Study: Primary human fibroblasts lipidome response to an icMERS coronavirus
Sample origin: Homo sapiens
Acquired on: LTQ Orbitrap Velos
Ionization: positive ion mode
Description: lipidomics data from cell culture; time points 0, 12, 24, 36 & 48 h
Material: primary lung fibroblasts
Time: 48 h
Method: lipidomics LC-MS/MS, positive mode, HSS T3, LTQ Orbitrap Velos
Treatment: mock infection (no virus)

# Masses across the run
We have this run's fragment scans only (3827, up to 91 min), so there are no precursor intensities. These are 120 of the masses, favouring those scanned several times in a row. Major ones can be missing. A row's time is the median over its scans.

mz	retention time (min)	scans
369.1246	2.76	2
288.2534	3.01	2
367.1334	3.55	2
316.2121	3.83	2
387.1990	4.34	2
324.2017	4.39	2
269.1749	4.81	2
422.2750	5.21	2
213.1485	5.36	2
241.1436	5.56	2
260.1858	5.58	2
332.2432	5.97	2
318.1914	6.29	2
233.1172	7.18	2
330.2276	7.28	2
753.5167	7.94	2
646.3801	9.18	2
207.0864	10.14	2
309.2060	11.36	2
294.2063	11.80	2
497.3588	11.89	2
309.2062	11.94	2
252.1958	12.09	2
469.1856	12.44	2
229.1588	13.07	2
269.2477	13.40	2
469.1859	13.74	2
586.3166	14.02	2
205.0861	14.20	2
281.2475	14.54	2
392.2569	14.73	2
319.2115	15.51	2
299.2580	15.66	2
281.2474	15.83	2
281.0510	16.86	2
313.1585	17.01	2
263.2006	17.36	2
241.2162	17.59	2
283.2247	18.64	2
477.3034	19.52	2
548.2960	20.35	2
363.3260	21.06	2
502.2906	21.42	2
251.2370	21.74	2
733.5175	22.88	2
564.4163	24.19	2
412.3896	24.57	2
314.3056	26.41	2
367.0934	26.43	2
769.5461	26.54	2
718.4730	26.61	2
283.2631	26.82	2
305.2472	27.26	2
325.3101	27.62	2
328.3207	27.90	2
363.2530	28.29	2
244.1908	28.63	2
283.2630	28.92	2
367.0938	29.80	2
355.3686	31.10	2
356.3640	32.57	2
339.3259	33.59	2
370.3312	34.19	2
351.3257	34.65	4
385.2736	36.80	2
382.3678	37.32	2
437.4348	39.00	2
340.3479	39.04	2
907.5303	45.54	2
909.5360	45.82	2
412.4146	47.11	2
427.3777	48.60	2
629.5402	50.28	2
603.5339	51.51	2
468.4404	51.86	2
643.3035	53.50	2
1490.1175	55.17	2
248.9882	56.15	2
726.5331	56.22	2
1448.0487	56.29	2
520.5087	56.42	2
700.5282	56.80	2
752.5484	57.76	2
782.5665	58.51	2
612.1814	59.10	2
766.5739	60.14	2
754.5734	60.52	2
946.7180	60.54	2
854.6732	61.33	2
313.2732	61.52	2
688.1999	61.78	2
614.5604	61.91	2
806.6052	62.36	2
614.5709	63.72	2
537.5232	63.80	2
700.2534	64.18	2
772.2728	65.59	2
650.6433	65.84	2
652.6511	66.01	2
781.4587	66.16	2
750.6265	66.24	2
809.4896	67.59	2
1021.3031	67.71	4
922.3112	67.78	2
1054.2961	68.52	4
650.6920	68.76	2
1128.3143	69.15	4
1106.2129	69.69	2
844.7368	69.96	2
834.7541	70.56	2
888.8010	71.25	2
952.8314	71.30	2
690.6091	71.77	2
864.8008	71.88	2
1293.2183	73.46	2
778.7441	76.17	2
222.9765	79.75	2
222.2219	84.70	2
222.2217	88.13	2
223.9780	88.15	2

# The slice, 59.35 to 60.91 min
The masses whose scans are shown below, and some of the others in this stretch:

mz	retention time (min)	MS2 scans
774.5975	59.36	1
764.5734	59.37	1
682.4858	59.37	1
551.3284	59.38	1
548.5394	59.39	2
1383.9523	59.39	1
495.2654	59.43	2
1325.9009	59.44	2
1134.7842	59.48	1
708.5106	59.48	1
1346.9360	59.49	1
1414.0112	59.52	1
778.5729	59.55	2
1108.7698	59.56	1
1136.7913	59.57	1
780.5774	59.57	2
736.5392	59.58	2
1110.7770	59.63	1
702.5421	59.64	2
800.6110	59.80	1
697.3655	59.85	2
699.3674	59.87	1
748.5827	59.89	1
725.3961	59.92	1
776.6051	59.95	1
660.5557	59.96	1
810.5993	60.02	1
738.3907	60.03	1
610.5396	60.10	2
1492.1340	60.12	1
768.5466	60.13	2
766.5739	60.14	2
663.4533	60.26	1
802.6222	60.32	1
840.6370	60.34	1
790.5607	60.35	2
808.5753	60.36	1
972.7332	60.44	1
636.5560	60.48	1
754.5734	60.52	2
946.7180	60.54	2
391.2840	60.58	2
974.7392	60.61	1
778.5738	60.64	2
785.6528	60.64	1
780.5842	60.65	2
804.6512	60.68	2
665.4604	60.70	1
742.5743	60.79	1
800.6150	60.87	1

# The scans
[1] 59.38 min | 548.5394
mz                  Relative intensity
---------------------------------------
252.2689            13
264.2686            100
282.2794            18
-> Probably Cer 36:1;O2, C36H71NO3, as [M+H-H2O]+. Estimated probability 0.74.
Annotated peaks: 282.2794: C18H36NO+; 264.2686: C18H34N+; 252.2689: C17H34N+

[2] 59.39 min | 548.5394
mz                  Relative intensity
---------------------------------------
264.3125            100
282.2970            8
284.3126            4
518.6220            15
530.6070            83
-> Ion formula C36H70NO2+; adduct and structure open. This scan alone may not settle the call. Some main peaks are unassigned, so the spectrum may be mixed.

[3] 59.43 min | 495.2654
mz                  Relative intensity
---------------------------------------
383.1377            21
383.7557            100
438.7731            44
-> Ion formula C30H40O4P+; adduct and structure open. This scan alone may not settle the call.

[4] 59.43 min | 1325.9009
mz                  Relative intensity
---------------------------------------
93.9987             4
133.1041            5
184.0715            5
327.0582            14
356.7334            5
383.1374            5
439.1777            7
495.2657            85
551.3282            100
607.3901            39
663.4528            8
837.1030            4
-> Ion formula C84H127O8P2+; adduct and structure open. This ion alone may not settle the call. Some main peaks are unassigned, so the spectrum may be mixed.

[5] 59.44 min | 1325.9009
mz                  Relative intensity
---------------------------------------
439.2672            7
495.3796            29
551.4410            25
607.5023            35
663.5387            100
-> Ion formula C84H127O8P2+; adduct and structure open. This ion alone may not settle the call. Some main peaks are unassigned, so the spectrum may be mixed.

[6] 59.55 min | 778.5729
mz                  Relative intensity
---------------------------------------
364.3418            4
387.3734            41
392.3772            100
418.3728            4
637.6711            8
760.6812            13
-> Ion formula C45H81NO7P+; adduct and structure open. This scan alone may not settle the call. Some main peaks are unassigned, so the spectrum may be mixed.

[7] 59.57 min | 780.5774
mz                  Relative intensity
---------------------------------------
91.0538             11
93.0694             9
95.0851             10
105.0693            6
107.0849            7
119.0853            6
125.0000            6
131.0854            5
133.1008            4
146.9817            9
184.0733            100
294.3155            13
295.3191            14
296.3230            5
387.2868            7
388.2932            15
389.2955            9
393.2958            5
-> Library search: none. No confident formula. Small ions: 131.0854 C10H11+, 119.0853 C9H11+, 107.0849 C8H11+, 105.0693 C8H9+, 95.0851 C7H11+, 93.0694 C7H9+, 91.0538 C7H7+.

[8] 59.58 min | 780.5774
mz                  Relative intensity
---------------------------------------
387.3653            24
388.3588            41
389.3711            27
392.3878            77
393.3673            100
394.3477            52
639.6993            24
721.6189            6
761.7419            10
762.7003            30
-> Ion formula probably C45H81NO7P+. The selected precursor is its M+2 isotope peak.

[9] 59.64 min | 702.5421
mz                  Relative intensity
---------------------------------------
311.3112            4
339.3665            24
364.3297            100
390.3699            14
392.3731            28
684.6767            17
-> Ion formula C39H77NO7P+; adduct and structure open. This scan alone may not settle the call. Some main peaks are unassigned, so the spectrum may be mixed.

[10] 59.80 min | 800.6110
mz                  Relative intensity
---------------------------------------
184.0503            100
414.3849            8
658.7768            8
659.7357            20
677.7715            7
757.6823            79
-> Ion formula probably C45H87NO8P+. This scan alone may not settle the call. Estimated probability 0.55.

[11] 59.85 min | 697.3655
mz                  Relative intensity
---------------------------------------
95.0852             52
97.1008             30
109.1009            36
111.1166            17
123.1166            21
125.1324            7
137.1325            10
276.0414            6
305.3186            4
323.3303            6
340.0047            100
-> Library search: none. No confident formula. Small ions: 137.1325 C10H17+, 125.1324 C9H17+, 123.1166 C9H15+, 111.1166 C8H15+, 109.1009 C8H13+, 97.1008 C7H13+, 95.0852 C7H11+.

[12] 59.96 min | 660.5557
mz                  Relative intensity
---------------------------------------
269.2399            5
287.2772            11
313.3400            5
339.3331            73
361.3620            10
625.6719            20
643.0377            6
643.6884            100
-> Ion formula probably C41H74NO5+. Some main peaks are unassigned, so the spectrum may be mixed.

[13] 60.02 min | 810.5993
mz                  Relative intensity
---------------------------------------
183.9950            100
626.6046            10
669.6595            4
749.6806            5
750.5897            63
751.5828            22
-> Tentatively the lipid PC 38:4 (C46H84NO8P, [M+H]+). This scan alone may not settle the call. Estimated probability 0.69.

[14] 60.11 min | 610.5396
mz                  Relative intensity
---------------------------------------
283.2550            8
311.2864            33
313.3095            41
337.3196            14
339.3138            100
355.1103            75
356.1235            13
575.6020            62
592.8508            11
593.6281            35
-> Likely siloxane background ion. This scan alone may not settle the call. Estimated probability 0.93.

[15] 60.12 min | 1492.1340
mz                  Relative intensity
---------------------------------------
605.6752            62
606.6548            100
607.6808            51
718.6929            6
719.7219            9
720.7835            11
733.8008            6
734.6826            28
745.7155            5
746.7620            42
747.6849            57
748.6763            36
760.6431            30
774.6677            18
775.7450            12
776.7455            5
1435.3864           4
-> Ion formula probably C82H161N2O16P2+. This ion alone may not settle the call. Some main peaks are unassigned, so the spectrum may be mixed.

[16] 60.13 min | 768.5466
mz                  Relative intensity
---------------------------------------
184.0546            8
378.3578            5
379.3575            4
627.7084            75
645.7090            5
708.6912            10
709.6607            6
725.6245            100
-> Ion formula C41H80NNaO8P+; adduct and structure open. This scan alone may not settle the call. Some main peaks are unassigned, so the spectrum may be mixed.

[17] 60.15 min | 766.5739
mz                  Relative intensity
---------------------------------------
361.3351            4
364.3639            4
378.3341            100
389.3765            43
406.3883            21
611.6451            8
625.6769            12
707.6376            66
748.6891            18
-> Ion formula probably C44H81NO7P+.

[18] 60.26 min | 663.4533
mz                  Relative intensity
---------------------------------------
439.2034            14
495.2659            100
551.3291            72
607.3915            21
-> Likely Tris(2,4-di-tert-butylphenyl)phosphate, CC(C)(C)c1ccc(OP(=O)(Oc2ccc(C(C)(C)C)cc2C(C)(C)C)Oc2ccc(C(C)(C)C)cc2C(C)(C)C)c(C(C)(C)C)c1 (C42H63O4P, [M+H]+). Estimated probability 0.80.
Annotated peaks: 607.3915: C38H56O4P+ loss of C4H8; 551.3291: C34H48O4P+; 495.2659: C30H40O4P+; 439.2034: C26H32O4P+
Structure candidates for C42H63O4P [M+H]+, most likely first: Tris(2,4-di-tert-butylphenyl)phosphate, CC(C)(C)c1ccc(OP(=O)(Oc2ccc(C(C)(C)C)cc2C(C)(C)C)Oc2ccc(C(C)(C)C)cc2C(C)(C)C)c(C(C)(C)C)c1, p=80%; tris(3,5-ditert-butylphenyl) phosphate, CC(C)(C)c1cc(OP(=O)(Oc2cc(C(C)(C)C)cc(C(C)(C)C)c2)Oc2cc(C(C)(C)C)cc(C(C)(C)C)c2)cc(C(C)(C)C)c1, p=4%; not listed, p=16%

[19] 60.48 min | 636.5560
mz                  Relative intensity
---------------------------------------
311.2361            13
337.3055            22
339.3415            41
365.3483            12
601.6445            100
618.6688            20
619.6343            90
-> Ion formula C39H74NO5+; adduct and structure open. This scan alone may not settle the call. Some main peaks are unassigned, so the spectrum may be mixed.

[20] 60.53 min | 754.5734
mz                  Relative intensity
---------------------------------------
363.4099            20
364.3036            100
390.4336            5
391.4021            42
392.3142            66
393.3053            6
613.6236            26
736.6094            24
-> Ion formula C43H81NO7P+; adduct and structure open. This scan alone may not settle the call.

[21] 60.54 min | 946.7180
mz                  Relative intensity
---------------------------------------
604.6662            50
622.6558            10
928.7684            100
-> Ion formula C52H100NO13+; adduct and structure open. This scan alone may not settle the call. Some main peaks are unassigned, so the spectrum may be mixed.

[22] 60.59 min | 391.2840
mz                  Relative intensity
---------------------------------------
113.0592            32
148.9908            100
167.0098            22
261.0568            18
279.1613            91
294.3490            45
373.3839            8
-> Ion formula probably C24H39O4+. Some main peaks are unassigned, so the spectrum may be mixed.

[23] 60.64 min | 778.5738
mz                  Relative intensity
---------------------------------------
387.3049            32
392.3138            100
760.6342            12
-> Ion formula C45H81NO7P+; adduct and structure open. This scan alone may not settle the call.

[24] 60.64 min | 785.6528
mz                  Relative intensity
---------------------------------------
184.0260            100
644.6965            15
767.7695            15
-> Ion formula probably C45H90N2O6P+.

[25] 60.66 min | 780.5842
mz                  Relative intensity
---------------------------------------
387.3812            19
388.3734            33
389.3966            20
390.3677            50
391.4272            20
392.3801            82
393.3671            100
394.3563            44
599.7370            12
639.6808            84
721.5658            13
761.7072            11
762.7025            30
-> Ion formula probably C45H81NO7P+. The selected precursor is its M+2 isotope peak.

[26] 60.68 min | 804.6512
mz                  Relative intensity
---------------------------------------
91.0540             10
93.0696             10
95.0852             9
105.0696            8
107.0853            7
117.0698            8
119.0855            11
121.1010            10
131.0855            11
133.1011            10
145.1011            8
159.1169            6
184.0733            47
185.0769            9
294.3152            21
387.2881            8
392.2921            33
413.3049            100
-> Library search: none. No confident formula. Small ions: 159.1169 C12H15+, 145.1011 C11H13+, 133.1011 C10H13+, 131.0855 C10H11+, 121.1010 C9H13+, 119.0855 C9H11+, 117.0698 C9H9+, 107.0853 C8H11+, 105.0696 C8H9+, 95.0852 C7H11+, 93.0696 C7H9+, 91.0540 C7H7+.

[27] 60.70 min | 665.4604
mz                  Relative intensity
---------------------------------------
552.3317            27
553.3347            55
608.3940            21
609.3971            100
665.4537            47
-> Ion formula probably C42H64O4P+. The selected precursor is its M+2 isotope peak.

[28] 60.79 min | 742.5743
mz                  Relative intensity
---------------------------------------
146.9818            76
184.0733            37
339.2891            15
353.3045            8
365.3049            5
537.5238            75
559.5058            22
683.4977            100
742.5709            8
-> Ion formula probably C40H82NNaO7P+. Estimated probability 0.71.
Annotated peaks: 742.5709: C40H82NNaO7P+ (precursor); 683.4977: C37H73NaO7P+ loss of C3H9N; 537.5238: C35H69O3+; 365.3049: C23H41O3+; 353.3045: C22H41O3+; 339.2891: C21H39O3+; 146.9818: C2H5NaO4P+

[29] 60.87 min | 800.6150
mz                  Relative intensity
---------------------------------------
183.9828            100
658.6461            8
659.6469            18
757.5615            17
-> Ion formula probably C45H87NO8P+. This scan alone may not settle the call. Some main peaks are unassigned, so the spectrum may be mixed.

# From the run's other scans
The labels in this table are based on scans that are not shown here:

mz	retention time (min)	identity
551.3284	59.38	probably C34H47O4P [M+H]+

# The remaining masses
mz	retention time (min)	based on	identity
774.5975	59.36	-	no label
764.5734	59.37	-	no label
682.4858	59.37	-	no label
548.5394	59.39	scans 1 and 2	likely Cer 36:1;O2, C36H71NO3 [M+H-H2O]+
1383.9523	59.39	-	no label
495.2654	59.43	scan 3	probably C30H40O4P+
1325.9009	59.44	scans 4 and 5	probably C84H127O8P2+ (the spectrum may be mixed)
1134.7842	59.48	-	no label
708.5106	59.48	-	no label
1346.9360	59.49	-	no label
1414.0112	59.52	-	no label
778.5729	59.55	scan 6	probably C45H81NO7P+ (the spectrum may be mixed)
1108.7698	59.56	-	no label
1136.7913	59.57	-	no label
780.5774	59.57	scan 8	perhaps an isotope peak of C45H81NO7P+
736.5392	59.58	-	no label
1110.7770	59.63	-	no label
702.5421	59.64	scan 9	probably C39H77NO7P+ (the spectrum may be mixed)
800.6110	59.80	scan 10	tentatively C45H87NO8P+
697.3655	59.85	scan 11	no label
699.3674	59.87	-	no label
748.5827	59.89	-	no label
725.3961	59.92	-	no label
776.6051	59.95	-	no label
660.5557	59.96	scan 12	tentatively C41H74NO5+ (the spectrum may be mixed)
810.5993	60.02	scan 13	tentatively PC 38:4, C46H84NO8P [M+H]+
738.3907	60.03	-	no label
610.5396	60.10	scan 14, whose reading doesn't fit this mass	no label
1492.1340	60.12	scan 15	tentatively C82H161N2O16P2+ (the spectrum may be mixed)
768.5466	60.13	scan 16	probably C41H80NNaO8P+ (the spectrum may be mixed)
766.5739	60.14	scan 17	tentatively C44H81NO7P+
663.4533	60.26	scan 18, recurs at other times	likely Tris(2,4-di-tert-butylphenyl)phosphate, C42H63O4P [M+H]+, usually a lab contaminant (perhaps background, or a peak's tail)
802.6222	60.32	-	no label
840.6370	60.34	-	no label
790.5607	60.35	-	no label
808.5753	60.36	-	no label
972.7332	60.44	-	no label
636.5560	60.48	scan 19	probably C39H74NO5+ (the spectrum may be mixed)
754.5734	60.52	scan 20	probably C43H81NO7P+
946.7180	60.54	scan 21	probably C52H100NO13+ (the spectrum may be mixed)
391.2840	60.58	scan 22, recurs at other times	tentatively C24H39O4+ (the spectrum may be mixed) (perhaps background, or a peak's tail)
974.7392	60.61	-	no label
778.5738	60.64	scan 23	probably C45H81NO7P+
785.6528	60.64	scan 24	tentatively C45H90N2O6P+
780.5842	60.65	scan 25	perhaps an isotope peak of C45H81NO7P+
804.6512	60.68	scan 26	no label
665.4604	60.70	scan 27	perhaps an isotope peak of C42H64O4P+
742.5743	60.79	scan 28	tentatively C40H82NNaO7P+
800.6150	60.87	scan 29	tentatively C45H87NO8P+ (the spectrum may be mixed)